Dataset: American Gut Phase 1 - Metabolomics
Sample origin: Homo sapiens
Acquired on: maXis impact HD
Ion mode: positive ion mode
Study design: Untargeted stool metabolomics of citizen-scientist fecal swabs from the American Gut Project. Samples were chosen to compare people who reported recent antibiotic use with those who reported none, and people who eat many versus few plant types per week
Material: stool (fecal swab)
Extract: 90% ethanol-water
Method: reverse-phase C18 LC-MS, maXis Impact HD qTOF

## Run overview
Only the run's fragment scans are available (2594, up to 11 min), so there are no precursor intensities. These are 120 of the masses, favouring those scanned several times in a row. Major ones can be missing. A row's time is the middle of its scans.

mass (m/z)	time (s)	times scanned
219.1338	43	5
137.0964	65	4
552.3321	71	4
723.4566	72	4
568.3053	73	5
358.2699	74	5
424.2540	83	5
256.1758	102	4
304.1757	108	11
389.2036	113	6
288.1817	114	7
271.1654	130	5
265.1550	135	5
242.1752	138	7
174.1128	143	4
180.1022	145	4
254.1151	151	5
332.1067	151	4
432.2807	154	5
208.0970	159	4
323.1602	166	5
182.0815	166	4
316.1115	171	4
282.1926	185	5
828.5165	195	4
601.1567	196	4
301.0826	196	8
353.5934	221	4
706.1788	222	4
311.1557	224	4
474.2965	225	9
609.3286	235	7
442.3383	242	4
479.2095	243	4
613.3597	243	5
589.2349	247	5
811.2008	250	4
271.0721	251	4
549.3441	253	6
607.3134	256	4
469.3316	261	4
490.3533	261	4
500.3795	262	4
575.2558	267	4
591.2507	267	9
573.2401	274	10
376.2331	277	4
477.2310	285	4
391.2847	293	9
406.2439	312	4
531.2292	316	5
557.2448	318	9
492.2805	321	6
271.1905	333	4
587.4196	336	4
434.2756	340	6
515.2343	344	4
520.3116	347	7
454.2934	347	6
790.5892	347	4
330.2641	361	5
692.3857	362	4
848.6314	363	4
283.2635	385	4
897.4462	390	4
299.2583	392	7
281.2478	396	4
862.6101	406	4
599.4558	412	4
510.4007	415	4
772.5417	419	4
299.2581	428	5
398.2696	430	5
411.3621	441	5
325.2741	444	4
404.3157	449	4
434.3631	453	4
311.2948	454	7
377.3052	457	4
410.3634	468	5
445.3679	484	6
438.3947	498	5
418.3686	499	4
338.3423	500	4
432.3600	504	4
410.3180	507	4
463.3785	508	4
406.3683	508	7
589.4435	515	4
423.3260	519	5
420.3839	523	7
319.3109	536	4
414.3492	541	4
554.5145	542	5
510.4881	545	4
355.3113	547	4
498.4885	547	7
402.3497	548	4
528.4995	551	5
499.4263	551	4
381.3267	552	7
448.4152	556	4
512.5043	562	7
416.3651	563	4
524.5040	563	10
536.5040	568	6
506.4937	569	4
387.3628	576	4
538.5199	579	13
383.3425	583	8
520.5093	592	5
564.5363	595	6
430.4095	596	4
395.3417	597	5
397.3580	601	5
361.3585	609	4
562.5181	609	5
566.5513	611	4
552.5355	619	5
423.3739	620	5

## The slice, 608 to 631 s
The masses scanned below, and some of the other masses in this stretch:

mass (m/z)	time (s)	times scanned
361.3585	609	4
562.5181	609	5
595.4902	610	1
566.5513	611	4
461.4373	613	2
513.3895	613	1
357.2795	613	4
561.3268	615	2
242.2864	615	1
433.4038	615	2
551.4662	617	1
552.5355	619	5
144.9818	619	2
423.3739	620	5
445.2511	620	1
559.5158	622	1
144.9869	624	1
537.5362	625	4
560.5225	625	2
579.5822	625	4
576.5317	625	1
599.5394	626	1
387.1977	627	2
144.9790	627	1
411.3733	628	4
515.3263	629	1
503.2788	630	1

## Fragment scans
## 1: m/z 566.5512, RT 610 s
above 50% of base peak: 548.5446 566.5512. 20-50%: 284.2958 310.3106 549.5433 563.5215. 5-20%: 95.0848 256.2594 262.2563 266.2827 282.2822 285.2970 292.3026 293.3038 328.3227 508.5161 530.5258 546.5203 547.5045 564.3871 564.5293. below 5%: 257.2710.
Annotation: Composition C36H72NO3+; not identified further.

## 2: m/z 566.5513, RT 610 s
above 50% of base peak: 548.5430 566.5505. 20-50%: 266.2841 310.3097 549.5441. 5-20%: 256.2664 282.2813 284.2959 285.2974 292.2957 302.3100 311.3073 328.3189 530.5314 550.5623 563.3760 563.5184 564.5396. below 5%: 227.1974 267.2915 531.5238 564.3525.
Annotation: Composition C36H72NO3+; not identified further. A better scan would help confirm this.

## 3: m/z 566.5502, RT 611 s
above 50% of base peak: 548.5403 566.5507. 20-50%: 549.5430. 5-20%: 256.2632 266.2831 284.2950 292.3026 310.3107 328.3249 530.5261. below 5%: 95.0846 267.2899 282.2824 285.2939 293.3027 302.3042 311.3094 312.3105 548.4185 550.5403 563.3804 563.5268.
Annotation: Likely formula C36H71NO3 ([M+H]+, ion C36H72NO3+). Likely class: Sphingolipids.
Peak assignments: 566.5507: precursor | 548.5403: C36H70NO2+ (H2O lost) | 310.3107: C20H40NO+ | 284.2950: C18H38NO+ | 256.2632: C16H34NO+

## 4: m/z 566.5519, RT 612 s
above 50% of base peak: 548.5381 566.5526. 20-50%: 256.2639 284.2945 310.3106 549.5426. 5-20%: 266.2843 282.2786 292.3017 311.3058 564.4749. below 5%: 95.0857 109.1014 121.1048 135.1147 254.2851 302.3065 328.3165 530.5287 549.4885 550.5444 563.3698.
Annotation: Composition C36H72NO3+; not identified further.

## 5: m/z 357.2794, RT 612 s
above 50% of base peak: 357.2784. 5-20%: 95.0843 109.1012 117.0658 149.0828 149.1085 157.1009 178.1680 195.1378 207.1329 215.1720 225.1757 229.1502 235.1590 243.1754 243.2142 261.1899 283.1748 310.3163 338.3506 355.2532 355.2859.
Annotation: Composition C24H37O2+; not identified further. A better scan would help confirm this.

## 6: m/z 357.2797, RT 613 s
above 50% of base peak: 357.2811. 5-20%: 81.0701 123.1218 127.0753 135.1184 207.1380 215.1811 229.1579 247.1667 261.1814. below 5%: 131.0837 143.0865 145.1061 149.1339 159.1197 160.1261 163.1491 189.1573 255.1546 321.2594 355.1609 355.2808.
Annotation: Composition C24H37O2+; not identified further. A better scan would help confirm this.

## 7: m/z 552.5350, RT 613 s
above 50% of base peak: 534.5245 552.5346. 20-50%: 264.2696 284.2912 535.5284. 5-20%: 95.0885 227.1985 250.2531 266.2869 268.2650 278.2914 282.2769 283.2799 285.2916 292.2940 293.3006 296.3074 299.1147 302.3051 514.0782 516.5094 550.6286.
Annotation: Likely the lipid Cer 35:1;O2 (C35H69NO3, [M+H]+).
Peak assignments: 552.5346: precursor | 534.5245: C35H68NO2+ (H2O lost) | 302.3051: C18H40NO2+ | 264.2696: C18H34N+ | 250.2531: C17H32N+

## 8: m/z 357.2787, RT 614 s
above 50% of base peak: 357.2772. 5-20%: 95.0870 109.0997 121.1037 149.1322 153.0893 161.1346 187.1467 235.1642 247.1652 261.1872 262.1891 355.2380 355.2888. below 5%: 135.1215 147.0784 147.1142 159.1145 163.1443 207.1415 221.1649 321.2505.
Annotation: Composition C24H37O2+; not identified further.

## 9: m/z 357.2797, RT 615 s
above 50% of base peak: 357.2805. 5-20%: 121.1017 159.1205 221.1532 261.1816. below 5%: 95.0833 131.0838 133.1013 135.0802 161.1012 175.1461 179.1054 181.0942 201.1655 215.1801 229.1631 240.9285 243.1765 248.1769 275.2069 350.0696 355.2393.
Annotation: Best ion formula, uncertain: C24H37O2+.

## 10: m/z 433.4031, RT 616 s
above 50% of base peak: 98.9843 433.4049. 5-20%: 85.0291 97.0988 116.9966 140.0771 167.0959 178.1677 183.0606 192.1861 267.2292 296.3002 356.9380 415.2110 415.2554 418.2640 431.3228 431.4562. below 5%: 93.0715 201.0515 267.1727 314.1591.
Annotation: Not annotated.

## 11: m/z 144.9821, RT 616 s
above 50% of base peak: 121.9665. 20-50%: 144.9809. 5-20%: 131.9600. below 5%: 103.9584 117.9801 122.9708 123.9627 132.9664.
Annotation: Reads as inorganic or metal-containing ion.

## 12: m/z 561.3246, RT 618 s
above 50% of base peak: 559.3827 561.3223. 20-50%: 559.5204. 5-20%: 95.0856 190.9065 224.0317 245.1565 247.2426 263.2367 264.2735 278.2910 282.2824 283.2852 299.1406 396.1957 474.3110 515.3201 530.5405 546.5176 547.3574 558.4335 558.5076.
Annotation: Mass differences fit CH2O2 to 515.3201. Small ions: 95.0856 C7H11+.

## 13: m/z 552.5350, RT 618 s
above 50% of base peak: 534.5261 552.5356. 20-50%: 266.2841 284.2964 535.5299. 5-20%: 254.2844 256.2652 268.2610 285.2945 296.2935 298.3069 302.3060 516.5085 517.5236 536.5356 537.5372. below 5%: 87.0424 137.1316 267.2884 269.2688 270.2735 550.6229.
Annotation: Composition C35H70NO3+; not identified further. A better scan would help confirm this.

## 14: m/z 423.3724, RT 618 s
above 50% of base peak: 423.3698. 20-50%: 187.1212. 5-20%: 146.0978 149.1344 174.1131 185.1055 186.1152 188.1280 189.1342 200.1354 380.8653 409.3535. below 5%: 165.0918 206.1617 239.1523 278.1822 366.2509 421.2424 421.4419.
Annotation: Small ions: 174.1131 C8H16NO3+, 165.0918 C10H13O2+.

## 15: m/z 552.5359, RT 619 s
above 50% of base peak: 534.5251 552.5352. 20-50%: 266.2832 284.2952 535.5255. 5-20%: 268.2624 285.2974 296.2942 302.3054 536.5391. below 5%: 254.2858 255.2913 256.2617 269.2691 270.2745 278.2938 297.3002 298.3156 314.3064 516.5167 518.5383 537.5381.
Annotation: A weak lead: Cer 35:1;O2, C35H69NO3, [M+H]+.
Peak assignments: 552.5352: precursor | 534.5251: C35H68NO2+ (H2O lost) | 302.3054: C18H40NO2+ | 296.2942: C19H38NO+ | 284.2952: C18H38NO+

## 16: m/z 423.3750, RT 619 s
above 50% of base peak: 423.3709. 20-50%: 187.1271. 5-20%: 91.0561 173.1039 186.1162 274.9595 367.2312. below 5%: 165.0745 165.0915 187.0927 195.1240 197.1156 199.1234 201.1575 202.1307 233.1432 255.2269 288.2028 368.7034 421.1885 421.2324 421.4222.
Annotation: Small ions: 173.1039 C6H13N4O2+, 165.0915 C10H13O2+.

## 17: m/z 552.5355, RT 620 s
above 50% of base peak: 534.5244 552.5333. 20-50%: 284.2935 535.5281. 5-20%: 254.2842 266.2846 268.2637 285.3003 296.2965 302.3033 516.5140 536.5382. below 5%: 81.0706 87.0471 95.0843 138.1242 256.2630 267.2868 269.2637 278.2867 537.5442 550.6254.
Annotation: A weak lead: Cer 35:1;O2, C35H69NO3, [M+H]+.
Peak assignments: 552.5333: precursor | 534.5244: C35H68NO2+ (H2O lost) | 516.5140: C35H66NO+ (2 H2O lost) | 268.2637: C17H34NO+ | 266.2846: C18H36N+ | 256.2630: C16H34NO+ | 254.2842: C17H36N+

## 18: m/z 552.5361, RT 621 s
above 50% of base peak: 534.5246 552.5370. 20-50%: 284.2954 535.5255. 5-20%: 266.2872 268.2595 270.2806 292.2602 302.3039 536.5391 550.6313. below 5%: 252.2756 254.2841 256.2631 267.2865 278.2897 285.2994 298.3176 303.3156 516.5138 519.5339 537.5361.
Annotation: A weak lead: Cer 35:1;O2, C35H69NO3, [M+H]+.

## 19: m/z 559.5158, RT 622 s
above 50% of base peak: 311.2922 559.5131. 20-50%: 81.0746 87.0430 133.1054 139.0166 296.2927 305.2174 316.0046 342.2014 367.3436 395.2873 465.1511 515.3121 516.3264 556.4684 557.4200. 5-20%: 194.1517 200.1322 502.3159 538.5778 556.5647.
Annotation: Best ion formula, uncertain: C34H68N2NaO2+. Another ion of the same compound would help confirm this.

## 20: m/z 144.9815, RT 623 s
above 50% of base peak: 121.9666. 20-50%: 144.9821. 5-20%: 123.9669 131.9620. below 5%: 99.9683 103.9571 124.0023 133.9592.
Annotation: Reads as inorganic or metal-containing ion.

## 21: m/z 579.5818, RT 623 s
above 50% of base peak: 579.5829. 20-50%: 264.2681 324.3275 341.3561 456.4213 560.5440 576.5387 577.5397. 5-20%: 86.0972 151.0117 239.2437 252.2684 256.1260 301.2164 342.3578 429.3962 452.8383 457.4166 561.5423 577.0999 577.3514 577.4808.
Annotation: Best ion formula, uncertain: C37H75N2O2+. A better scan would help confirm this.

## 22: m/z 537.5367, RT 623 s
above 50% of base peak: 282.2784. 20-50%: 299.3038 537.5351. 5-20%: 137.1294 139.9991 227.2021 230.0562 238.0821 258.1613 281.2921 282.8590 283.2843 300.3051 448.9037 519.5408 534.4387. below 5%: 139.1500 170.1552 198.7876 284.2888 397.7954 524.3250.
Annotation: Composition C34H69N2O2+; not identified further. A better scan would help confirm this.

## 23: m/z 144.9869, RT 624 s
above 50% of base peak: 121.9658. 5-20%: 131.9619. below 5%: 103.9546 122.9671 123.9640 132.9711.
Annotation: Reads as inorganic or metal-containing ion.

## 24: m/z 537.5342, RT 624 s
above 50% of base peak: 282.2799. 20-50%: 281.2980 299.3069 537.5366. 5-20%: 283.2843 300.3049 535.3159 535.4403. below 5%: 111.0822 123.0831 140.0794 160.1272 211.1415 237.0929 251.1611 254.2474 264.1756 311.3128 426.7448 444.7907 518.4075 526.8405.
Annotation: [M+H]+ of C34H68N2O2; a weak lead is N-[2-(hexadecanoylamino)ethyl]hexadecanamide, CCCCCCCCCCCCCCCC(=O)NCCNC(=O)CCCCCCCCCCCCCCC or something close to it. Likely class: Fatty Acyls. A better scan would help confirm this.
Peak assignments: 537.5366: precursor | 299.3069: C18H39N2O+ | 282.2799: C18H36NO+ | 254.2474: C16H32NO+

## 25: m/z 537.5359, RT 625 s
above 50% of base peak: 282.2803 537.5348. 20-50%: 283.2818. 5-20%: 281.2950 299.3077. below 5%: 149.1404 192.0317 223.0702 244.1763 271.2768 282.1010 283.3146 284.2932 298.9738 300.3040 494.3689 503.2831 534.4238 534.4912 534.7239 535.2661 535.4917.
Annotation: [M+H]+ of C34H68N2O2; a weak lead is N-[2-(hexadecanoylamino)ethyl]hexadecanamide, CCCCCCCCCCCCCCCC(=O)NCCNC(=O)CCCCCCCCCCCCCCC or something close to it. Likely class: Fatty Acyls. A better scan would help confirm this.
Peak assignments: 537.5348: precursor | 282.2803: C18H36NO+ | 281.2950: C18H37N2+

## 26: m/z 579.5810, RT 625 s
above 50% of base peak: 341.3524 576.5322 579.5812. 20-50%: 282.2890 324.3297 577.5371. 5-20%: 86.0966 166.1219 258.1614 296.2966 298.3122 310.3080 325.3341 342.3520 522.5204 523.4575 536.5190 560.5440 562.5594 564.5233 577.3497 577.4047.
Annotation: Best ion formula, uncertain: C37H75N2O2+. A better scan would help confirm this.

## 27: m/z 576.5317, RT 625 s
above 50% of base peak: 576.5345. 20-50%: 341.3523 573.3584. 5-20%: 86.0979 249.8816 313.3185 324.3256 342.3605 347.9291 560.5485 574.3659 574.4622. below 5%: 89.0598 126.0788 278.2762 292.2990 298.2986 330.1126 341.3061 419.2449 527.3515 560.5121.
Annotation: Best ion formula, uncertain: C35H71NNaO3+. Another ion of the same compound would help confirm this.

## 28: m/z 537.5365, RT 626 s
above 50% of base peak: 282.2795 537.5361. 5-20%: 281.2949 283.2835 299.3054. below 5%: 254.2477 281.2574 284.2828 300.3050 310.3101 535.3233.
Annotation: [M+H]+ of C34H68N2O2; a weak lead is N-[2-(hexadecanoylamino)ethyl]hexadecanamide, CCCCCCCCCCCCCCCC(=O)NCCNC(=O)CCCCCCCCCCCCCCC or something close to it. Likely class: Fatty Acyls.
Peak assignments: 537.5361: precursor | 299.3054: C18H39N2O+ | 282.2795: C18H36NO+ | 281.2949: C18H37N2+

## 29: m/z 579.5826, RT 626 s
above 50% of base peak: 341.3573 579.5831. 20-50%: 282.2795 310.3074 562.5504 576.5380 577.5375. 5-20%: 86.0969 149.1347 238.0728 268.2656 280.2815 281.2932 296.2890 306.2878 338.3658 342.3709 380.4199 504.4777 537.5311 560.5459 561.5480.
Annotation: Best ion formula, uncertain: C37H75N2O2+. A better scan would help confirm this.

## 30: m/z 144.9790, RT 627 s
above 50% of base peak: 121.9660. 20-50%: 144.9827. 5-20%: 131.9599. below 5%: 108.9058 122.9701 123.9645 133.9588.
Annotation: Reads as inorganic or metal-containing ion. A better scan would help confirm this.

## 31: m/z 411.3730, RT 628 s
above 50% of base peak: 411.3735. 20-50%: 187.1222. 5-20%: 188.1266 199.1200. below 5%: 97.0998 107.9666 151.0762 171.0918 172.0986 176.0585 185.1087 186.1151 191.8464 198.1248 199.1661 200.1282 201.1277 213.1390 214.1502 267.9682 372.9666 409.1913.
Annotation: Best ion formula, uncertain: C28H47N2+.
Peak assignments: 411.3735: precursor | 213.1390: C14H17N2+ | 187.1222: C12H15N2+ | 186.1151: C12H14N2+• | 171.0918: C11H11N2+

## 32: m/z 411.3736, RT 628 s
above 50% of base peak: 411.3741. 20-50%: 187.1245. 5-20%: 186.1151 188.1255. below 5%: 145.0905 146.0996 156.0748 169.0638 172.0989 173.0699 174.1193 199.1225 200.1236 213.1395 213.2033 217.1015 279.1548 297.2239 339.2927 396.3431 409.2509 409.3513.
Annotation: Best ion formula, uncertain: C28H47N2+. A better scan would help confirm this.

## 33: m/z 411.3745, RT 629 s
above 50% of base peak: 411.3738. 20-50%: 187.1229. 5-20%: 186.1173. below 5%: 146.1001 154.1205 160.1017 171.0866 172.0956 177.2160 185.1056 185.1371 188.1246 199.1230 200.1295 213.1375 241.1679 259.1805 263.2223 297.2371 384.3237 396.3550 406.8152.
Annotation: Best ion formula, uncertain: C28H47N2+. A better scan would help confirm this.
Structure candidates for C28H47N2 [M]+, most likely first: 1-hexadecyl-3-phenyl-2-propylimidazol-1-ium, CCCCCCCCCCCCCCCC[n+]1ccn(-c2ccccc2)c1CCC: 0.19 | 1-hexadecyl-3-phenyl-2-propan-2-ylimidazol-1-ium, CCCCCCCCCCCCCCCC[n+]1ccn(-c2ccccc2)c1C(C)C: 0.04 | other: 0.77
Peak assignments: 411.3738: precursor | 199.1230: C13H15N2+ | 187.1229: C12H15N2+

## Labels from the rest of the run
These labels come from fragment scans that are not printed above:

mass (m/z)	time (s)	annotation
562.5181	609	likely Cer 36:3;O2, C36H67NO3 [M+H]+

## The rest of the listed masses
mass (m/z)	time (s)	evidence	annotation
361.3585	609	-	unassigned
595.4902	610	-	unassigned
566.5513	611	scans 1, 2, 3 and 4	probably C36H71NO3 [M+H]+
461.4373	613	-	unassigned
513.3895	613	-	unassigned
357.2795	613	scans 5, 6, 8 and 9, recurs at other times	probably C24H37O2+ (perhaps background, or a peak's tail)
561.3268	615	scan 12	unassigned
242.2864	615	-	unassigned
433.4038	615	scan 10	unassigned
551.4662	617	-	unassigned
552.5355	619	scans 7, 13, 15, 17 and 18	likely Cer 35:1;O2, C35H69NO3 [M+H]+
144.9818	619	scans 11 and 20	probably an inorganic or metal-containing ion
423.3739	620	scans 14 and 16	unassigned
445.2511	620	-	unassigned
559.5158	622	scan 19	tentatively C34H68N2NaO2+
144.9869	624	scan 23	probably an inorganic or metal-containing ion
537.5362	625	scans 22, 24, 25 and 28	tentatively N-[2-(hexadecanoylamino)ethyl]hexadecanamide or an isomer, C34H68N2O2 [M+H]+, usually a lab contaminant
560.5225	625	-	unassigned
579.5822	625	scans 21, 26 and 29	tentatively C37H75N2O2+
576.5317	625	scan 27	tentatively C35H71NNaO3+
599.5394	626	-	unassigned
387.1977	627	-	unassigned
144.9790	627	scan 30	probably an inorganic or metal-containing ion
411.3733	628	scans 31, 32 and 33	tentatively C28H47N2+
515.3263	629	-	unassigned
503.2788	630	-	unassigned